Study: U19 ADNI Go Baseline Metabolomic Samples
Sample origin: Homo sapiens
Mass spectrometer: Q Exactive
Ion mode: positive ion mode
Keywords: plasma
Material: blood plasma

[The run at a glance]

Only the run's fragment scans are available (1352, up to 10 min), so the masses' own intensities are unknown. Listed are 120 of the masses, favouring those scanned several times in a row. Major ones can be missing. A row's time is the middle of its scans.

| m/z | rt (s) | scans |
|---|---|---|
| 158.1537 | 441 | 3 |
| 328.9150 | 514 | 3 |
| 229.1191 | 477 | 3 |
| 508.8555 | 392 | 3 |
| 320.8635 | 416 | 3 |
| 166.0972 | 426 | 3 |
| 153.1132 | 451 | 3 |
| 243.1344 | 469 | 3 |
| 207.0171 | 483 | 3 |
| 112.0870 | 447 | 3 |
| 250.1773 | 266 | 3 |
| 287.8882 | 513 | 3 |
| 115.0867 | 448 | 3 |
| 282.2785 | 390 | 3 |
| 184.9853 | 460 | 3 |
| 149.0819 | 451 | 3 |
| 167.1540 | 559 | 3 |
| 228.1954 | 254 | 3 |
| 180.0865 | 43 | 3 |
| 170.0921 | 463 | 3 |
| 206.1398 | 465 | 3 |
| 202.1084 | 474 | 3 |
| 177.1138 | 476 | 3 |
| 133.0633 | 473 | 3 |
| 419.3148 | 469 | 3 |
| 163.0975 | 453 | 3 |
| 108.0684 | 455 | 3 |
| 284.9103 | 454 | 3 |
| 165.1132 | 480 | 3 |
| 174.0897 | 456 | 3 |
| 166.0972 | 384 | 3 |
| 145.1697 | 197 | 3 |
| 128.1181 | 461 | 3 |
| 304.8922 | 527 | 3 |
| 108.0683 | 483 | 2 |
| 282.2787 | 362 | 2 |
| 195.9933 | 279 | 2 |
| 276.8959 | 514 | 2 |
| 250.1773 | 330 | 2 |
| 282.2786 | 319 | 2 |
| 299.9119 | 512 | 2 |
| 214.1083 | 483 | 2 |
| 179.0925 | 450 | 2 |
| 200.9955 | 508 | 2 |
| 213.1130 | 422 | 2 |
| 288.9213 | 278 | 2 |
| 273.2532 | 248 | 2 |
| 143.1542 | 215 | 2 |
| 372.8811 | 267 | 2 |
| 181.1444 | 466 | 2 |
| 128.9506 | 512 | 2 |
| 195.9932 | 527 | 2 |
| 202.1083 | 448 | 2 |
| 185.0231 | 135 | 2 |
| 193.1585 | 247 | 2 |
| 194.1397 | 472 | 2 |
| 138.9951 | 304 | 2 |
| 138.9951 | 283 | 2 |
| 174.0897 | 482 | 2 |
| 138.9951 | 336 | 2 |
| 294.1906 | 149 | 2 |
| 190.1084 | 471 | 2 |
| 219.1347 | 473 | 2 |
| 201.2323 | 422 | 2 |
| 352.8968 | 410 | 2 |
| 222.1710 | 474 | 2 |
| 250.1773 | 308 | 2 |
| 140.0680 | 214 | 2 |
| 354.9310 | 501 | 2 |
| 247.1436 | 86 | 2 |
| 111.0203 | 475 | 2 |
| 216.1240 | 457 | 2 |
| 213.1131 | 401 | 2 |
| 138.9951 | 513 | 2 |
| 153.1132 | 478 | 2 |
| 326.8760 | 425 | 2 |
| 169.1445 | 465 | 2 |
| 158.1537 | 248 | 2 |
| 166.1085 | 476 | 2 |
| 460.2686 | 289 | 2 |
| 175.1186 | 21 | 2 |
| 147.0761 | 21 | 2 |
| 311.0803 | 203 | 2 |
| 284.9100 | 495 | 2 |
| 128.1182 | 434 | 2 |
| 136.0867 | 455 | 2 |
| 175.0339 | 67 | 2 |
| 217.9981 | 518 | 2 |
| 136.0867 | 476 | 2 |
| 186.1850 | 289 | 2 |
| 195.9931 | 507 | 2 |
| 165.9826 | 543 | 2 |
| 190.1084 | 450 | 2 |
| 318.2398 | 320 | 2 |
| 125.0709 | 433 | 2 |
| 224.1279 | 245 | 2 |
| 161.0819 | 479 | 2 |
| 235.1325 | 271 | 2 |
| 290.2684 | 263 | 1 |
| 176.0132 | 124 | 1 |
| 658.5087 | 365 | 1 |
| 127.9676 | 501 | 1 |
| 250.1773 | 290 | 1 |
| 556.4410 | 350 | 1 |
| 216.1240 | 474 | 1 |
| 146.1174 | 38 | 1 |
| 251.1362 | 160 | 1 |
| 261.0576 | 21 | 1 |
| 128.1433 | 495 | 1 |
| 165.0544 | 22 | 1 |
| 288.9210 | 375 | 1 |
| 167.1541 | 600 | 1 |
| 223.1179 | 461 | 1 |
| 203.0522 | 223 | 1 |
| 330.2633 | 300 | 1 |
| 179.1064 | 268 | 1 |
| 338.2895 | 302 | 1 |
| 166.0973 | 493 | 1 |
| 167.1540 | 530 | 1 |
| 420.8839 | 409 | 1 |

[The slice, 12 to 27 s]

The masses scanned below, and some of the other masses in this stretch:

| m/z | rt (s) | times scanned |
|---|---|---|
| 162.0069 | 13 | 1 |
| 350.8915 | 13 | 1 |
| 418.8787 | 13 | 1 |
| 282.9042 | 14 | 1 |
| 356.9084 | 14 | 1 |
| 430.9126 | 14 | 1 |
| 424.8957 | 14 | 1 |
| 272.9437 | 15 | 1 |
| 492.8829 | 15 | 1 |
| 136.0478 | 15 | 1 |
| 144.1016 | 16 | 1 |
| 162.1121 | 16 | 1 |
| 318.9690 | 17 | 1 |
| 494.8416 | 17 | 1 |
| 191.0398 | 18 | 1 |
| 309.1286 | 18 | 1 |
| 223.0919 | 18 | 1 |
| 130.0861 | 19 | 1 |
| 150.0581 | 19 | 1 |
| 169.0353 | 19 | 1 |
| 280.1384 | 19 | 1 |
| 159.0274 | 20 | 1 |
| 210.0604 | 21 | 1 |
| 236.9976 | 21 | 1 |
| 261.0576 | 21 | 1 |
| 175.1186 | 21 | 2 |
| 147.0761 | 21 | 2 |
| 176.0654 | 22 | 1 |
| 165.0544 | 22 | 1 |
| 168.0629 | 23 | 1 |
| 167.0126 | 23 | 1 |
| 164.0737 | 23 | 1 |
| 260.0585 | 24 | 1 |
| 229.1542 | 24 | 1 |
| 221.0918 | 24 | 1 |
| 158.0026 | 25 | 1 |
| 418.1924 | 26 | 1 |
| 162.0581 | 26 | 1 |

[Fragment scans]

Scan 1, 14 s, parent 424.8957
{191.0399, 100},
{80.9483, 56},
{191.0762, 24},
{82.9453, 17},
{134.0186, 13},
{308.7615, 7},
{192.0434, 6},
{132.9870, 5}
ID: Likely inorganic or metal-containing ion. A better scan would help confirm this. Confidence 0.78.

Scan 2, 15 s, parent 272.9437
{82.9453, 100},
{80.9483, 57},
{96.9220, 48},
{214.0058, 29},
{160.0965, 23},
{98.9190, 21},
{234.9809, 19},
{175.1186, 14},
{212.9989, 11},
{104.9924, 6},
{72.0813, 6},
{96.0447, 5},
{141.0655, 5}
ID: Likely inorganic or metal-containing ion. A better scan would help confirm this. Confidence 0.78.

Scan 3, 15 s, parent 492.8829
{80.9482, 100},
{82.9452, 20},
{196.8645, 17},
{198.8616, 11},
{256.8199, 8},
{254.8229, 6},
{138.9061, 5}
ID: Likely inorganic or metal-containing ion. Confidence 0.80.

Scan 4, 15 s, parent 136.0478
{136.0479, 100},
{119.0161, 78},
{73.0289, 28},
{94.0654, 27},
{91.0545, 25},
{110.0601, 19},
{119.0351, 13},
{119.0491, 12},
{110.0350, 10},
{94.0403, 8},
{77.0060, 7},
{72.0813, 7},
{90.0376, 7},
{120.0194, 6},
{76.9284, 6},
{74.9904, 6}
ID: The ion is C4H7N3NaO+. Another ion of the same compound would help confirm this. Some main peaks are unassigned, so the spectrum may be mixed.

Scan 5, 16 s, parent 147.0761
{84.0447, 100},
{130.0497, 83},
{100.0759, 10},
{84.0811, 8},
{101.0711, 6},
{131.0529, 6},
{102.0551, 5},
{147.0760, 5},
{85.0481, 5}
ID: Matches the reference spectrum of Glutamine. Formula C5H10N2O3, ion [M+H]+, structure NC(=O)CCC(N)C(=O)O. Belongs to Organic acids and derivatives > Carboxylic acids and derivatives.
Annotated peaks:
- 84.0447 C4H6NO+
- 101.0711 C4H9N2O+
- 102.0551 C4H8NO2+
- 130.0497 C5H8NO3+
- 147.0760 precursor

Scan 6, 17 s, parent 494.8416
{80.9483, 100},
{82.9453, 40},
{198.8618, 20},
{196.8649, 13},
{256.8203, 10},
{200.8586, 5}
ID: Likely inorganic or metal-containing ion. Confidence 0.80.

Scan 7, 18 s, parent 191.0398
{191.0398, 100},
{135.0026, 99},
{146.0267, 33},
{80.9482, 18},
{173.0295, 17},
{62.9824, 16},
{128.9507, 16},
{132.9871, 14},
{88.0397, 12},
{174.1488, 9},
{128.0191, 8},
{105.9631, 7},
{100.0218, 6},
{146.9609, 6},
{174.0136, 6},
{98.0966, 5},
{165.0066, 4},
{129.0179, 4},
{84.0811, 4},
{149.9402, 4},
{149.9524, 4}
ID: Elutes with scan 5, and the two masses fit one molecule, C5H10N2O3, as [M+H]+ there and [M+2Na-H]+ here. Going by this scan only: Neutral losses: H2O to 173.0295.

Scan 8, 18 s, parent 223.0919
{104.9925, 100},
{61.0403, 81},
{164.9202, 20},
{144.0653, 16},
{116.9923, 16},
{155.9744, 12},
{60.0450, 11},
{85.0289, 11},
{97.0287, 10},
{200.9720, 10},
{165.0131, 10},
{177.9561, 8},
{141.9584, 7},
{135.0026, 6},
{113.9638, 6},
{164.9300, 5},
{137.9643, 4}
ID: [M+H]+ of C7H14N2O6; best candidate, uncertain: NC(=O)NC1OC(CO)C(O)C(O)C1O. Confidence 0.55. Likely class: Organooxygen compounds.
Possible structures for C7H14N2O6 [M+H]+ (probability):
- 0.55 NC(=O)NC1OC(CO)C(O)C(O)C1O
- 0.45 other
Annotated peaks:
- 60.0450 C2H6NO+
- 85.0289 C4H5O2+
- 97.0287 C5H5O2+
- 116.9923 C2HN2O4+
- 135.0026 C2H3N2O5+
- 144.0653 C6H10NO3+
- 165.0131 C3H5N2O6+

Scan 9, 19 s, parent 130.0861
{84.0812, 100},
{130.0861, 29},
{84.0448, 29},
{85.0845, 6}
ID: [M+H]+ of C6H11NO2; best candidate, uncertain: Pipecolic acid, O=C(O)C1CCCCN1. Confidence 0.69. Likely class: Carboxylic acids and derivatives.
Possible structures for C6H11NO2 [M+H]+ (probability):
- 0.69 Pipecolic acid, O=C(O)C1CCCCN1
- 0.31 other
Annotated peaks:
- 84.0448 C4H6NO+
- 84.0812 C5H10N+
- 130.0861 precursor

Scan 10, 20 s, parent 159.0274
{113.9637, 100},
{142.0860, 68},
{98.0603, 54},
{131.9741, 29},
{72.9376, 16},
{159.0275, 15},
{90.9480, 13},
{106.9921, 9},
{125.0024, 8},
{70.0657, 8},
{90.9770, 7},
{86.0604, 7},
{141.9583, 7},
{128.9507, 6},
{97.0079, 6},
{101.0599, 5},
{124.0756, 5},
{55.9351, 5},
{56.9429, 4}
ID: Likely inorganic or metal-containing ion. A better scan would help confirm this. Confidence 0.78.

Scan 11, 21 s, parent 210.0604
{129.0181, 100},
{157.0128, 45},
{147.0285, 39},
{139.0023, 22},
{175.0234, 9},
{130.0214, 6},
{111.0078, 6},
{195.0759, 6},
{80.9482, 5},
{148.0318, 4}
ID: Citric acid, C6H8O7, [M+NH4]+, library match (level 2). SMILES O=C(O)CC(O)(CC(=O)O)C(=O)O. Class: Organic acids and derivatives > Carboxylic acids and derivatives.
Annotated peaks:
- 111.0078 C5H3O3+
- 129.0181 C5H5O4+
- 147.0285 C5H7O5+
- 157.0128 C6H5O5+
- 175.0234 C6H7O6+

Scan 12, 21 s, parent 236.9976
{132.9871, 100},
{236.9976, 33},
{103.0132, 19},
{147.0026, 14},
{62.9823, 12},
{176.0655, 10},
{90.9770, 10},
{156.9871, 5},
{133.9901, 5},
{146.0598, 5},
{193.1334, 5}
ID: Elutes with scan 11, and together they fit one molecule, C6H8O7, as [M+NH4]+ there and [M+2Na-H]+ here. From this scan alone: Likely inorganic or metal-containing ion. A better scan would help confirm this. Confidence 0.78.

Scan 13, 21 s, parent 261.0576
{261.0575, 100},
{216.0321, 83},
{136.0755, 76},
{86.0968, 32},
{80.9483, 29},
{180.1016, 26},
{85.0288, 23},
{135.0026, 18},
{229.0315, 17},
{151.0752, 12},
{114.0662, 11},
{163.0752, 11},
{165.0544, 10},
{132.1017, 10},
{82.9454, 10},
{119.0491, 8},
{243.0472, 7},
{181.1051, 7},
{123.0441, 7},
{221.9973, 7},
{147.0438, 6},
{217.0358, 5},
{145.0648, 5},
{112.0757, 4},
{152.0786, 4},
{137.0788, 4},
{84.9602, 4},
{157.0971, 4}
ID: Neutral losses: CH4O to 229.0315. Small ions: 123.0441 C7H7O2+, 114.0662 C4H8N3O+, 85.0288 C4H5O2+.

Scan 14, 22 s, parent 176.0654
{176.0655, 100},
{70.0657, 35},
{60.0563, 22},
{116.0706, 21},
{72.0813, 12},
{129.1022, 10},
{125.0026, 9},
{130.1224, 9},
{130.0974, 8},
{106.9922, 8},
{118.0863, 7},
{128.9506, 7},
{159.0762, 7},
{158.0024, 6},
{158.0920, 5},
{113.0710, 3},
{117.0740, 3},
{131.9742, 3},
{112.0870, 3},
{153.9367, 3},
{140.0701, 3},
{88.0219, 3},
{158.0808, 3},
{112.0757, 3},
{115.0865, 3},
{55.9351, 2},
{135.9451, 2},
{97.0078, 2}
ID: Small ions: 113.0710 C5H9N2O+.

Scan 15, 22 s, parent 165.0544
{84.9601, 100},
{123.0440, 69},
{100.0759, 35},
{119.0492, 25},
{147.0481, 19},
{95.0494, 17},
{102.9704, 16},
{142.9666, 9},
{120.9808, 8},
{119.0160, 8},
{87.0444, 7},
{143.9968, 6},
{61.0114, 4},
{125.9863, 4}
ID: The ion is C9H9O3+. Some main peaks are unassigned, so the spectrum may be mixed.

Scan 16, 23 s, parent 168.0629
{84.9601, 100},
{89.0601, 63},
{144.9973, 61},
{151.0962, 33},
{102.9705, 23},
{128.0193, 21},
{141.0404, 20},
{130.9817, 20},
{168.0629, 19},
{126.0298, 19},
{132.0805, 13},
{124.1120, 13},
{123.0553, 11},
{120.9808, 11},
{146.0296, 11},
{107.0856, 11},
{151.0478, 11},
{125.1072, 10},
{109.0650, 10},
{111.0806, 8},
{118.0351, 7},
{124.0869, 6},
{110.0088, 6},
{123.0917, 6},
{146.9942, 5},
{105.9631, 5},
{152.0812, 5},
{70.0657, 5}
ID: The ion is C6H11NNaO3+. Another ion of the same compound would help confirm this. Some main peaks are unassigned, so the spectrum may be mixed.

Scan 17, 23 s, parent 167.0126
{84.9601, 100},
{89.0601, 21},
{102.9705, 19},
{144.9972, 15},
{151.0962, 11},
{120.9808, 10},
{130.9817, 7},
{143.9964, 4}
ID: Likely inorganic or metal-containing ion. Confidence 0.80.

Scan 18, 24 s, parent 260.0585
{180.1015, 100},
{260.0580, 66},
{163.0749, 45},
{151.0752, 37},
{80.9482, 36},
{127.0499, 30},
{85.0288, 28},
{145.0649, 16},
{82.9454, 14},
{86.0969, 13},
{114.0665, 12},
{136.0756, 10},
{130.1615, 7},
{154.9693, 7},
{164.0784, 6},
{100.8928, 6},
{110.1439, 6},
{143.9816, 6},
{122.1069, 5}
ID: Neutral losses: SO3 to 180.1015. Small ions: 151.0752 C9H11O2+, 136.0756 C8H10NO+. Ranked ion formulas (unconfirmed): C10H14NO5S+ 0.11.

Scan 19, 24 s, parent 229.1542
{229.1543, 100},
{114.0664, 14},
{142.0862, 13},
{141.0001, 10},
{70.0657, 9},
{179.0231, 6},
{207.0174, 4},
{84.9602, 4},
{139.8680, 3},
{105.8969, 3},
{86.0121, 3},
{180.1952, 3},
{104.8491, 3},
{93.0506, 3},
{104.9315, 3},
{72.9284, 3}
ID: The ion is C11H21N2O3+. A better scan would help confirm this.

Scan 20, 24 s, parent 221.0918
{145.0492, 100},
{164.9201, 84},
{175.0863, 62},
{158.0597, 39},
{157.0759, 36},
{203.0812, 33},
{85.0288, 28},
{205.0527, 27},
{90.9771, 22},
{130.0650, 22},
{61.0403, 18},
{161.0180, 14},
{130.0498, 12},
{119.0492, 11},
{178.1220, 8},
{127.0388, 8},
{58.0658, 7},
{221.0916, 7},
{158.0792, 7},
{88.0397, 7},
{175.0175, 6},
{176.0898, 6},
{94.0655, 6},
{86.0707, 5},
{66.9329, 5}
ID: C11H13N2O3+; most likely C11H12N2O3 as [M+H]+. No structure assigned. Confidence 0.96.
Possible structures for C11H12N2O3 [M+H]+ (probability):
- 0.27 Oxindolylalanine, NC(CC1C(=O)Nc2ccccc21)C(=O)O
- 0.06 2-amino-3-(3-hydroxyindol-3-yl)propanoic acid, NC(CC1(O)C=Nc2ccccc21)C(=O)O
- 0.05 O=CC1CC2(O)c3ccccc3NC2(O)N1
- 0.04 O=C(O)C1CC2(O)c3ccccc3NC2N1
- 0.58 other
Annotated peaks:
- 58.0658 C3H8N+
- 85.0288 C4H5O2+
- 88.0397 C3H6NO2+
- 94.0655 C6H8N+
- 119.0492 C8H7O+
- 127.0388 C6H7O3+
- 130.0498 C5H8NO3+
- 130.0650 C9H8N+
- 157.0759 C10H9N2+
- 158.0597 C10H8NO+
- 175.0863 C10H11N2O+
- 203.0812 C11H11N2O2+
- 221.0916 precursor

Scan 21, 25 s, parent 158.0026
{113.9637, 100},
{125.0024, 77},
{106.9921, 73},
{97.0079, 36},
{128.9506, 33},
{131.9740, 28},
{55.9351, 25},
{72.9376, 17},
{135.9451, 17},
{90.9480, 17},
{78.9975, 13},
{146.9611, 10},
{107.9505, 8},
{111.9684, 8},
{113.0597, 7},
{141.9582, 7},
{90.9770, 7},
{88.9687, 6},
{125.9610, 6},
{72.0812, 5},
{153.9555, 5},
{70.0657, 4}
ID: Likely inorganic or metal-containing ion. A better scan would help confirm this. Confidence 0.78.

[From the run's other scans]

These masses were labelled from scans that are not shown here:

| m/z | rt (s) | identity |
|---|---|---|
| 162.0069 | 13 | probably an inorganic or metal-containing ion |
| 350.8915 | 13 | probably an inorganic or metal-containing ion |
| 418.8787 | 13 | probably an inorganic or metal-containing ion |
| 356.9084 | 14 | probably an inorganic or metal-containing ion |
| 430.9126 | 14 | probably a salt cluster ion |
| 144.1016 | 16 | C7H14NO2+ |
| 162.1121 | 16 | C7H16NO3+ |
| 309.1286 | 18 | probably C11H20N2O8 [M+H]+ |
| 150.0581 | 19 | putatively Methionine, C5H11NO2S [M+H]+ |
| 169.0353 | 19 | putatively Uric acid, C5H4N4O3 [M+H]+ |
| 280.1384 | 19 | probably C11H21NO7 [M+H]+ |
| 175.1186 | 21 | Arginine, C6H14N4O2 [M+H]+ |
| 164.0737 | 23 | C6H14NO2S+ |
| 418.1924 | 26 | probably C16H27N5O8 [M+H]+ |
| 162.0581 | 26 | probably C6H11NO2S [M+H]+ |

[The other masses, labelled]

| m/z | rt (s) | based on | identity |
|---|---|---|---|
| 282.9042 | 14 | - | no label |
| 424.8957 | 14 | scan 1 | probably an inorganic or metal-containing ion |
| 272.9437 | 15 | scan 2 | probably an inorganic or metal-containing ion |
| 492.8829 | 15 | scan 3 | probably an inorganic or metal-containing ion |
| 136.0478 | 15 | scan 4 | probably C4H7N3NaO+ (the spectrum may be mixed) |
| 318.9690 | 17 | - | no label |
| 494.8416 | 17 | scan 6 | probably an inorganic or metal-containing ion |
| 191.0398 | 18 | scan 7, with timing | probably [M+2Na-H]+ of the molecule that gives 147.0761 (putatively Glutamine) |
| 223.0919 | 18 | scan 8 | tentatively NC(=O)NC1OC(CO)C(O)C(O)C1O, C7H14N2O6 [M+H]+ |
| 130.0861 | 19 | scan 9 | tentatively Pipecolic acid, C6H11NO2 [M+H]+ |
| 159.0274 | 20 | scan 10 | probably an inorganic or metal-containing ion |
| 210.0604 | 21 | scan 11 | putatively Citric acid, C6H8O7 [M+NH4]+ |
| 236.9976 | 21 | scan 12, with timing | probably [M+2Na-H]+ of the molecule that gives 210.0604 (putatively Citric acid) |
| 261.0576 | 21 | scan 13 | no label |
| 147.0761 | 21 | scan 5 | putatively Glutamine, C5H10N2O3 [M+H]+ |
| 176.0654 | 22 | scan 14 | no label |
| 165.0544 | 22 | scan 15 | probably C9H9O3+ (the spectrum may be mixed) |
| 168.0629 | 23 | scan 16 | probably C6H11NNaO3+ (the spectrum may be mixed) |
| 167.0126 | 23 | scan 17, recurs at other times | probably an inorganic or metal-containing ion (perhaps background, or a peak's tail) |
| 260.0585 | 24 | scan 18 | no label |
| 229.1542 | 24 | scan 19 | probably C11H21N2O3+ |
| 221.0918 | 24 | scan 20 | probably C11H12N2O3 [M+H]+ |
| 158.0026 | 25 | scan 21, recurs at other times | probably an inorganic or metal-containing ion (perhaps background, or a peak's tail) |

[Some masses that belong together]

- At 21 s, 2 masses probably come from one molecule, putatively Citric acid (C6H8O7): 210.0604 [M+NH4]+ and 236.9976 [M+2Na-H]+.
- At 21 s, 2 masses probably come from one molecule, putatively Glutamine (C5H10N2O3): 147.0761 [M+H]+ and 191.0398 [M+2Na-H]+.